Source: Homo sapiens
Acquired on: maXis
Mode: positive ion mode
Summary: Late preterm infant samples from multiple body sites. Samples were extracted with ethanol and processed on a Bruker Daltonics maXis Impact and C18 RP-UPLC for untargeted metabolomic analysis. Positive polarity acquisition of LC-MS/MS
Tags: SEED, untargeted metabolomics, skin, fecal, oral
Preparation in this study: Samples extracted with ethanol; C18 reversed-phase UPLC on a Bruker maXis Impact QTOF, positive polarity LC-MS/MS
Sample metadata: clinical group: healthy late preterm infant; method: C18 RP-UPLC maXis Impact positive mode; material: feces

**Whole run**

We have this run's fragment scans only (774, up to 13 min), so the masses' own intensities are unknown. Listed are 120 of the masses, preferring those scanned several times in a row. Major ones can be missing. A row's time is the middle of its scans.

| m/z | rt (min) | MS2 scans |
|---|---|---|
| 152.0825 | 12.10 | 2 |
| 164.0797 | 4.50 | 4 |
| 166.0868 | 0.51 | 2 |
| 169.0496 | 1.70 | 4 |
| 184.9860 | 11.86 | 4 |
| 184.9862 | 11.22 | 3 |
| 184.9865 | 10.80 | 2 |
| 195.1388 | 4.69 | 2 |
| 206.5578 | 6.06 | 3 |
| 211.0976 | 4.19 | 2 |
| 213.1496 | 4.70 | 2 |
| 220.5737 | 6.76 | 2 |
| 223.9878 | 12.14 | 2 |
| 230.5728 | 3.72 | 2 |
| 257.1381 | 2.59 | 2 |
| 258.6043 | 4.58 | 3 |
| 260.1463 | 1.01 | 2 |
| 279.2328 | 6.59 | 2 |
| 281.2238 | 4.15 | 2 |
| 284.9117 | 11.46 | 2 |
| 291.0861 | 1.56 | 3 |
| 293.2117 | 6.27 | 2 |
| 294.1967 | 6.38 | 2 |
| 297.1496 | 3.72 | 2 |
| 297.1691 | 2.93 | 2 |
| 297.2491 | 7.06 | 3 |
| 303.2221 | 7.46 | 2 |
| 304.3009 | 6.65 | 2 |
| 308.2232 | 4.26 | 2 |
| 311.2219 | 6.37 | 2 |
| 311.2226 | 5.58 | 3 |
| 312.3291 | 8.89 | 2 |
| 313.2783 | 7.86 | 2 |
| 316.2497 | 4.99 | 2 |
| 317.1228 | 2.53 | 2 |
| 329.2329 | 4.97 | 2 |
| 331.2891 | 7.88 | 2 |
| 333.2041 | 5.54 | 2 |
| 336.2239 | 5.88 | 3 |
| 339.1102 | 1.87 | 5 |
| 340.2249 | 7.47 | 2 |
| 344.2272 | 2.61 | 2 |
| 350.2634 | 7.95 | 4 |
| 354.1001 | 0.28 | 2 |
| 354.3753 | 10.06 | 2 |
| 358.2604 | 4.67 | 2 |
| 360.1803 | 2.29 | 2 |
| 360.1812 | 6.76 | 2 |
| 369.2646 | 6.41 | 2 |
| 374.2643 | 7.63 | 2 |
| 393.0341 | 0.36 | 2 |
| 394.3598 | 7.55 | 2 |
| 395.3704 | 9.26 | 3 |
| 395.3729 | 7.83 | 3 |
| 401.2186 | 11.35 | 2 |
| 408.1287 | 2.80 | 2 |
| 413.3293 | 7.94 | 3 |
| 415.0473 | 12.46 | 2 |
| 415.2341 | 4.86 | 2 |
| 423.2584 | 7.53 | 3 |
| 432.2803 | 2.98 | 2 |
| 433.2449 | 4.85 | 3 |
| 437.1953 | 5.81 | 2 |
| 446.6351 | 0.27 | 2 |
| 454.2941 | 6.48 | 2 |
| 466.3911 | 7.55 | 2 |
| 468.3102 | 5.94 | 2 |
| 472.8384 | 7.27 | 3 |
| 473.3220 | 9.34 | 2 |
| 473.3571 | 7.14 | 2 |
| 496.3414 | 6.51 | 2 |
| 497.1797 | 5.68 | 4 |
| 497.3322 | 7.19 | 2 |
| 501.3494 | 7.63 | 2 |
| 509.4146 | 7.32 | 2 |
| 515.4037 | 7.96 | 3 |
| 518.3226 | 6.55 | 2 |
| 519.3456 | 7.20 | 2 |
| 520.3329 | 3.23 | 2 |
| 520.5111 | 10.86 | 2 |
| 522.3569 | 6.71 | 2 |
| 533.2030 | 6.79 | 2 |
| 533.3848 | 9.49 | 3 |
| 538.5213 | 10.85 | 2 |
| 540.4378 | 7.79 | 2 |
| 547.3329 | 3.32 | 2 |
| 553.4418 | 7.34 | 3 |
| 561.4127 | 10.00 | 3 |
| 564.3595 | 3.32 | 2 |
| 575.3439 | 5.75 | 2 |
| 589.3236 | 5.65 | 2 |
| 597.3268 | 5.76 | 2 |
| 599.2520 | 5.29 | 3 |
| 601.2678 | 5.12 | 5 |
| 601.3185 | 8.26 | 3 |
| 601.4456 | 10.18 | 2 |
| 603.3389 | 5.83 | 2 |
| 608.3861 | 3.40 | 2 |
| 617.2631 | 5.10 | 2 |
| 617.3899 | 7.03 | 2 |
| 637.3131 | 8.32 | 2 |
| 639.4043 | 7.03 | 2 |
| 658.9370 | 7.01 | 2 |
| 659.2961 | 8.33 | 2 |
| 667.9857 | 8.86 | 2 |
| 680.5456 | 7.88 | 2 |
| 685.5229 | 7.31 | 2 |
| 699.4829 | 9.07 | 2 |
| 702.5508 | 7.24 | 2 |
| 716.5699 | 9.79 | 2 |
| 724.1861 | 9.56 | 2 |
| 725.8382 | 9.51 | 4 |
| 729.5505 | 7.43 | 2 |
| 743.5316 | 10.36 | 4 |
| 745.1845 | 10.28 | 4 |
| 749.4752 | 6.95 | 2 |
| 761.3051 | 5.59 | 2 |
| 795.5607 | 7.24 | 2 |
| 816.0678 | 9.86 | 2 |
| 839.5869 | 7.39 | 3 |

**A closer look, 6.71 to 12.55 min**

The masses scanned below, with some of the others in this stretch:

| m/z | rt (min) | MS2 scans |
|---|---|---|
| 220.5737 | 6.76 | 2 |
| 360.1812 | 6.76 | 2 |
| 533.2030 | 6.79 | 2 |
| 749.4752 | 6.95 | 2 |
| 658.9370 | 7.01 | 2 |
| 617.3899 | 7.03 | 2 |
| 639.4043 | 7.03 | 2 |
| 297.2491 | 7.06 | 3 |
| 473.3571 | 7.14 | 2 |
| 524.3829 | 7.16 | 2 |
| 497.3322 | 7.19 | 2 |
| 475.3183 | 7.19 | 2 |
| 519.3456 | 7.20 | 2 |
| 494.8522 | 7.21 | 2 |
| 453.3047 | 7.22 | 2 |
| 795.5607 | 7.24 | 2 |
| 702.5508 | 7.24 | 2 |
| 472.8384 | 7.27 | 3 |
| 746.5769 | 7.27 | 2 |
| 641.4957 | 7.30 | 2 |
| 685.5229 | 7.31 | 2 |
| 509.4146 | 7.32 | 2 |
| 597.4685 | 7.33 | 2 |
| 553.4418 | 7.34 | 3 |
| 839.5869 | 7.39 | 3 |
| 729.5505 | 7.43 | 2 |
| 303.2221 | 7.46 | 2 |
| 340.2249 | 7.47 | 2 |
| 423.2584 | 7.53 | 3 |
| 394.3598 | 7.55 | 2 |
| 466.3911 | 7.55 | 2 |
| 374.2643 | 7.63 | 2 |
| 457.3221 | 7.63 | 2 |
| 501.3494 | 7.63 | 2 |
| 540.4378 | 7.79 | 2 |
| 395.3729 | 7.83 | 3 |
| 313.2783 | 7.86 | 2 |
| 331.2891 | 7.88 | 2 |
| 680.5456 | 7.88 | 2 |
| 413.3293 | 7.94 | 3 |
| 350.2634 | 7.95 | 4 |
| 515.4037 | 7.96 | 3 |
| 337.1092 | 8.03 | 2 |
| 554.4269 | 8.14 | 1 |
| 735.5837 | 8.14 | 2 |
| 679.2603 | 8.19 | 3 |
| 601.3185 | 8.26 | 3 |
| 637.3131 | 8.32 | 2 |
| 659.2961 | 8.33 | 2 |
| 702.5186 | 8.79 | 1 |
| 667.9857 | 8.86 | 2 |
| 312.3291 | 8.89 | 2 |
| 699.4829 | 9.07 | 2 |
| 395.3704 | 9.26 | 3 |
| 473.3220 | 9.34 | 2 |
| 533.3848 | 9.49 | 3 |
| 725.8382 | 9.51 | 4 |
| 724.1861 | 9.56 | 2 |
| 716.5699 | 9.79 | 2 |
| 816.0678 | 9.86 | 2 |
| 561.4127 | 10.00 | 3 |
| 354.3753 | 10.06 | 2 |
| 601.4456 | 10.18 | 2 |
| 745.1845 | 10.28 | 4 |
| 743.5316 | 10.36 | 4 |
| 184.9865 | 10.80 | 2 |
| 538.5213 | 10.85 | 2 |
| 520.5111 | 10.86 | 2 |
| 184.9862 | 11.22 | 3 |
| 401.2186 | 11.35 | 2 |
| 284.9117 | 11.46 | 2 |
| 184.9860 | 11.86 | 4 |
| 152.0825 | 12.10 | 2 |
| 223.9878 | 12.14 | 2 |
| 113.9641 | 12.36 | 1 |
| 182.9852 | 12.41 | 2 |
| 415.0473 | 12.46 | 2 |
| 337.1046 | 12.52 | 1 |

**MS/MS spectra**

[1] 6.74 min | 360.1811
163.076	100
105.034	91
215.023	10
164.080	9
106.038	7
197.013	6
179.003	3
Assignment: Tentatively Di(propylene glycol) dibenzoate, CC(COCC(C)OC(=O)c1ccccc1)OC(=O)c1ccccc1 (C20H22O5, [M+NH4]+).
Structure candidates for C20H22O5 [M+NH4]+, most likely first:
Di(propylene glycol) dibenzoate, CC(COCC(C)OC(=O)c1ccccc1)OC(=O)c1ccccc1: 0.62
2-(2-benzoyloxypropoxy)propyl benzoate, CC(COC(=O)c1ccccc1)OCC(C)OC(=O)c1ccccc1: 0.14
2-(1-benzoyloxypropan-2-yloxy)propyl benzoate, CC(COC(=O)c1ccccc1)OC(C)COC(=O)c1ccccc1: 0.06
3-(3-benzoyloxypropoxy)propyl benzoate, O=C(OCCCOCCCOC(=O)c1ccccc1)c1ccccc1: 0.04
none of these: 0.14
Peaks:
m/z 163.076 C10H11O2+ (C10H15NO3 lost)
m/z 105.034 C7H5O+

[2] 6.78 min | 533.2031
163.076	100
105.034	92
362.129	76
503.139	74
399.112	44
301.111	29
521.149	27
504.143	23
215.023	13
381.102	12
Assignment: Tentative composition C26H26FN8O4+. This spectrum alone may not be enough to confirm it.
Structure candidates for C26H25FN8O4 [M+H]+, most likely first:
C#CCN(Cc1cc2c(=O)[nH]c(C)nc2cc1C)c1ccc(C(=O)NC(CCc2nn[nH]n2)C(=O)O)c(F)c1: 0.57
none of these: 0.43

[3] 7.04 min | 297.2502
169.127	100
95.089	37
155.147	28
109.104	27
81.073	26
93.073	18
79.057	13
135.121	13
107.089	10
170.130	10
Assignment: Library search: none. Formula: undetermined.

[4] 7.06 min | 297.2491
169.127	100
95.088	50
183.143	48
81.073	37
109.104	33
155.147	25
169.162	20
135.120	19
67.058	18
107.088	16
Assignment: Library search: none. Formula: undetermined.

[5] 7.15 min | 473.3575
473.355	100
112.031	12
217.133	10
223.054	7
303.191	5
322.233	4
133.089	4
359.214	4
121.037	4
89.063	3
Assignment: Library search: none. Formula: undetermined.

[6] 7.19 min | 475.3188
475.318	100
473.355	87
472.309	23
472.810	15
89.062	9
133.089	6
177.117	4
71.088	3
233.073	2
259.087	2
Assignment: Tentative composition C27H43N2O5+. This spectrum alone may not be enough to confirm it.

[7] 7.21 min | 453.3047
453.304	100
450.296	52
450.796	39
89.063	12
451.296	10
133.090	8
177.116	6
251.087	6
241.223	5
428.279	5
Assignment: Tentative composition C22H45O9+. This spectrum alone may not be enough to confirm it. Some main peaks are unassigned, so the spectrum may be mixed.

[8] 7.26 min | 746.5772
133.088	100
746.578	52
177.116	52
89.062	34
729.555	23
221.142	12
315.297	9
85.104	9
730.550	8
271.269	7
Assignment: Tentative composition C41H81NO8P+. This spectrum alone may not be enough to confirm it.
Peaks:
m/z 746.578 C41H81NO8P+ precursor
m/z 730.550 C40H77NO8P+ (CH4 lost)

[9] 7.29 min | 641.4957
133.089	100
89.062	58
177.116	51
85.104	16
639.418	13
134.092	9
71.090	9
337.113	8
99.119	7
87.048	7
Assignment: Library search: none. Formula: undetermined.

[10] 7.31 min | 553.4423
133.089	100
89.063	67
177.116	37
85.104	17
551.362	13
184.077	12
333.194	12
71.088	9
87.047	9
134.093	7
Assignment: Tentative composition C28H61N2O8+. Another ion of the same compound would help confirm this.
Peaks:
m/z 184.077 C12H10NO+

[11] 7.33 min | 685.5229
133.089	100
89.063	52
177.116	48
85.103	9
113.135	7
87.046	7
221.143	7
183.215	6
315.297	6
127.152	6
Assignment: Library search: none. Formula: undetermined. By mass alone: 87.046 C4H7O2+, 85.103 C6H13+.

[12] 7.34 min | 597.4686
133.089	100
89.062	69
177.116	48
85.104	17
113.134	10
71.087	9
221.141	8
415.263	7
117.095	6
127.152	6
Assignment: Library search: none. Formula: undetermined. By mass alone: 113.134 C8H17+, 89.062 C4H9O2+, 71.087 C5H11+.

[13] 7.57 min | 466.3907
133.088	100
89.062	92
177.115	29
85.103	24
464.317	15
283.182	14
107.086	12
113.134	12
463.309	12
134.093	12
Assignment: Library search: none. Formula: undetermined. By mass alone: 113.134 C8H17+, 107.086 C8H11+.

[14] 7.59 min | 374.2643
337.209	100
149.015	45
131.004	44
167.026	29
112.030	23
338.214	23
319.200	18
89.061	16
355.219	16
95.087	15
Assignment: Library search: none. Formula: undetermined. By mass alone: 95.087 C7H11+, 89.061 C4H9O2+.

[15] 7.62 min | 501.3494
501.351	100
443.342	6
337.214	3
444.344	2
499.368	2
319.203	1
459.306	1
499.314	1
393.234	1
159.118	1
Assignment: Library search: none. Formula: undetermined. Neutral losses: C3H6 to 459.306. By mass alone: 159.118 C12H15+.

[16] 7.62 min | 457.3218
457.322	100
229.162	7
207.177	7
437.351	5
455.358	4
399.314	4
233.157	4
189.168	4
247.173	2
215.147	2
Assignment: Possibly a dimer of the ion at 229.162. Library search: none. Formula: undetermined.

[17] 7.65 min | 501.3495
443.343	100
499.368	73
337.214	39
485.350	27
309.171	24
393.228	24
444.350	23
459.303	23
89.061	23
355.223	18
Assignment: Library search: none. Formula: undetermined. Neutral losses: C3H6 to 459.303. By mass alone: 89.061 C4H9O2+.

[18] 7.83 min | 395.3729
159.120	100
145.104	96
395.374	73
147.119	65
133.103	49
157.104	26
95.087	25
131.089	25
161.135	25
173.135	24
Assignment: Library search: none. Formula: undetermined. By mass alone: 95.087 C7H11+.

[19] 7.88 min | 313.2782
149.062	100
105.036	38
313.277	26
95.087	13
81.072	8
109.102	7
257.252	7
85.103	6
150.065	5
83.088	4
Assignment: Tentative composition C19H37O3+. A better scan would help confirm this. Some main peaks are unassigned, so the spectrum may be mixed.

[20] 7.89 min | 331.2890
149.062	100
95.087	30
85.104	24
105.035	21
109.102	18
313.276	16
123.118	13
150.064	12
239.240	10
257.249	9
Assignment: Tentative composition C19H39O4+. A better scan would help confirm this. Some main peaks are unassigned, so the spectrum may be mixed.

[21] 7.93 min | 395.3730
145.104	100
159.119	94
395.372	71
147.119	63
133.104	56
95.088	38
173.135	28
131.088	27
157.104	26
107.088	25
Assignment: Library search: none. Formula: undetermined. By mass alone: 107.088 C8H11+, 95.088 C7H11+.

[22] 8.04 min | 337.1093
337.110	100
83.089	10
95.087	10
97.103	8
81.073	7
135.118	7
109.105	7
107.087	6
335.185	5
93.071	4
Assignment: Tentative composition C18H18NaO5+. Another ion of the same compound would help confirm this.
Peaks:
m/z 337.110 C18H18NaO5+ precursor
m/z 135.118 C10H15+
m/z 107.087 C8H11+
m/z 97.103 C7H13+
m/z 95.087 C7H11+
m/z 93.071 C7H9+

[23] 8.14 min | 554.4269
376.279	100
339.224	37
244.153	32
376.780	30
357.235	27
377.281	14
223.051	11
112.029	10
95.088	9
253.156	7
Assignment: Tentative composition C28H60NO9+. This spectrum alone may not be enough to confirm it.

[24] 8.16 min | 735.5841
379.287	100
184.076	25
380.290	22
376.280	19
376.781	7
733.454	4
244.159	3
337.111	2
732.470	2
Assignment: Tentative composition C42H80NaO8+. A better scan would help confirm this.

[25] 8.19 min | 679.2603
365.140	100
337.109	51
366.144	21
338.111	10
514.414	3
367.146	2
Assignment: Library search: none. Tentative formulas, best first: C33H43O15+, score 0.52. If right, neutral C33H42O15, [M+H]+. If C33H43O15+: fragment formulas: 365.140 C22H21O5+, 337.109 C20H17O5+.

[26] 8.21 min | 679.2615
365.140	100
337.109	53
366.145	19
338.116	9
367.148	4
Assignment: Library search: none. Tentative formulas, best first: C33H43O15+, score 0.43.

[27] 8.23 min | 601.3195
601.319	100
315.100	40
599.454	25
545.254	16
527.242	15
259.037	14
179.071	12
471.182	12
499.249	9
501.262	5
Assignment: C28H51NaO10P+; most likely C28H51O10P as [M+Na]+. No structure assigned. A better scan would help confirm this.
Peaks:
m/z 601.319 C28H51NaO10P+ precursor
m/z 545.254 C24H43NaO10P+ (C4H8 lost)
m/z 527.242 C24H41NaO9P+ (C4H10O lost)
m/z 471.182 C20H33NaO9P+ (C8H18O lost)

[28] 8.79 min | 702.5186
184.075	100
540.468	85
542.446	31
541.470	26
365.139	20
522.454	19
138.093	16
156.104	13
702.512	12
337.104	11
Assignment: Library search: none. Tentative formulas, best first: C38H72NO10+, score 0.28. Neutral losses: C6H10O5 to 540.468, C6H12O6 to 522.454. By mass alone: 156.104 C8H14NO2+.

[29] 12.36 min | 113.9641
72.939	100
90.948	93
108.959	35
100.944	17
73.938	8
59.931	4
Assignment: Likely inorganic or metal-containing ion.

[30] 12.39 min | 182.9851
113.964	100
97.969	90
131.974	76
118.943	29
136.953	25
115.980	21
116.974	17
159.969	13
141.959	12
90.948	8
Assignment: Likely inorganic or metal-containing ion.

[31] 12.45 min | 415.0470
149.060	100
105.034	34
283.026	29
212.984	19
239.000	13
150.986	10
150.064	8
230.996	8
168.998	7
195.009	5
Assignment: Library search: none. Formula: undetermined.

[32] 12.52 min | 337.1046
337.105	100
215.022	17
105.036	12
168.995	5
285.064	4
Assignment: Tentative composition C18H18NaO5+. A better scan would help confirm this.

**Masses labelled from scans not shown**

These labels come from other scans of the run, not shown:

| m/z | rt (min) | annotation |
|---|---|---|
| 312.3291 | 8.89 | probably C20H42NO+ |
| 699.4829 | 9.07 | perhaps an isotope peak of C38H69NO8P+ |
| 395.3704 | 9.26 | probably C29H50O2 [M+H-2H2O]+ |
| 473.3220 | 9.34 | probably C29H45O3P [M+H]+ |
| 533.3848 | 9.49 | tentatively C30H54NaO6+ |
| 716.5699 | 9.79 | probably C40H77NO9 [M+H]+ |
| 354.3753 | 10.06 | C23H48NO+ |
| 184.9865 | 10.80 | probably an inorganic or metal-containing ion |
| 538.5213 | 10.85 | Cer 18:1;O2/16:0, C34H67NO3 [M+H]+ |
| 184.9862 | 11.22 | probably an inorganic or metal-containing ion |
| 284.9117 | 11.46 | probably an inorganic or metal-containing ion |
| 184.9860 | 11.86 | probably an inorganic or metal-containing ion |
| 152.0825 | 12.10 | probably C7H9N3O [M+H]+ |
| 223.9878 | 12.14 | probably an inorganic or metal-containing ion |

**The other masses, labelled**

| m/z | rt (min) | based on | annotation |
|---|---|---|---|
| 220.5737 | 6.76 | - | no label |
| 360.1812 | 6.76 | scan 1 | tentatively Di(propylene glycol) dibenzoate, C20H22O5 [M+NH4]+, usually a lab contaminant |
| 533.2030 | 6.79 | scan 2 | tentatively C26H26FN8O4+ |
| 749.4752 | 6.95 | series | likely a PEG-type polymer or detergent, one of a series 44.026 Da apart in neutral mass |
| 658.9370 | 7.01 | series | likely a PEG-type polymer or detergent, one of a series 44.026 Da apart in neutral mass |
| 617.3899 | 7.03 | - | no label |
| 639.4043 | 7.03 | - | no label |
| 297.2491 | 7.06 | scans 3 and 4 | no label |
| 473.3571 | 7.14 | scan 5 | no label |
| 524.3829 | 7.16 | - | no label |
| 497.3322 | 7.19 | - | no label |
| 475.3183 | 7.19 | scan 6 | tentatively C27H43N2O5+ |
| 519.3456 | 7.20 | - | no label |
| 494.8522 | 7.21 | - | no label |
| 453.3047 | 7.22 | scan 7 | tentatively C22H45O9+ (the spectrum may be mixed) |
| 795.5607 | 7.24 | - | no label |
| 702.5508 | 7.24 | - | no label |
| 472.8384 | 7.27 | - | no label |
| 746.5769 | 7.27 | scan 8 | tentatively C41H81NO8P+ |
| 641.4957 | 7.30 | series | likely a PEG-type polymer or detergent, one of a series 44.026 Da apart in neutral mass |
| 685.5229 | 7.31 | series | likely a PEG-type polymer or detergent, one of a series 44.026 Da apart in neutral mass |
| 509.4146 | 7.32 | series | likely a PEG-type polymer or detergent, one of a series 44.026 Da apart in neutral mass |
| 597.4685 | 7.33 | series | likely a PEG-type polymer or detergent, one of a series 44.026 Da apart in neutral mass |
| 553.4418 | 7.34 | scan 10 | tentatively C28H61N2O8+ |
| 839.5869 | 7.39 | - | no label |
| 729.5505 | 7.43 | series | likely a PEG-type polymer or detergent, one of a series 44.026 Da apart in neutral mass |
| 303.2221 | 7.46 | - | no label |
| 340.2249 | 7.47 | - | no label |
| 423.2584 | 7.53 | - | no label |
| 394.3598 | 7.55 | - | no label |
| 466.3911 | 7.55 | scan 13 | no label |
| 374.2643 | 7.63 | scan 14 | no label |
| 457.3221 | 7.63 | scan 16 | no label |
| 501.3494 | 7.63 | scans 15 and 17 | no label |
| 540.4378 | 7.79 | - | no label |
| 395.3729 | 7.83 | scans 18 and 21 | no label |
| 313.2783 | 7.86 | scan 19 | tentatively C19H37O3+ (the spectrum may be mixed) |
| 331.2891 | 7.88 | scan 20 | tentatively C19H39O4+ (the spectrum may be mixed) |
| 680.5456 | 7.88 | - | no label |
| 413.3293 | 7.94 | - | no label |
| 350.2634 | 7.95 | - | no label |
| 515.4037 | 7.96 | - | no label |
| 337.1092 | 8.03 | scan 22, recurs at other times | tentatively C18H18NaO5+ (perhaps background, or a peak's tail) |
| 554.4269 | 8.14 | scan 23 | tentatively C28H60NO9+ |
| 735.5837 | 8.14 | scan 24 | tentatively C42H80NaO8+ |
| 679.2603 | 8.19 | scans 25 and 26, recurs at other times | no label (perhaps background, or a peak's tail) |
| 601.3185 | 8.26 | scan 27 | probably C28H51O10P [M+Na]+ |
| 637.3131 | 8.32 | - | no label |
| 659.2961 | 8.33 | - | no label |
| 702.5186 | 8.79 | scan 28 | no label |
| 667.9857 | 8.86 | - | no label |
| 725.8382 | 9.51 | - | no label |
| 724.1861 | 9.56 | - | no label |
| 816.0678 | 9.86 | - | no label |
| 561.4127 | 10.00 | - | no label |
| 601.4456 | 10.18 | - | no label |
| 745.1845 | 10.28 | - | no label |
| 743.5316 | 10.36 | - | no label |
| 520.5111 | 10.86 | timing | probably [M+H-H2O]+ of the molecule that gives 538.5213 (Cer 18:1;O2/16:0) |
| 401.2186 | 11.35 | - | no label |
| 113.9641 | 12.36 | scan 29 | probably an inorganic or metal-containing ion |
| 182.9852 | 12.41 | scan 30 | probably an inorganic or metal-containing ion |
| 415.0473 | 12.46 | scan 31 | no label |
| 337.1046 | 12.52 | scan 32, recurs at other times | tentatively C18H18NaO5+ (perhaps background, or a peak's tail) |

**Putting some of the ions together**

- At 10.85 min, 2 masses probably come from one molecule, Cer 18:1;O2/16:0 (C34H67NO3): 538.5213 [M+H]+ and 520.5111 [M+H-H2O]+.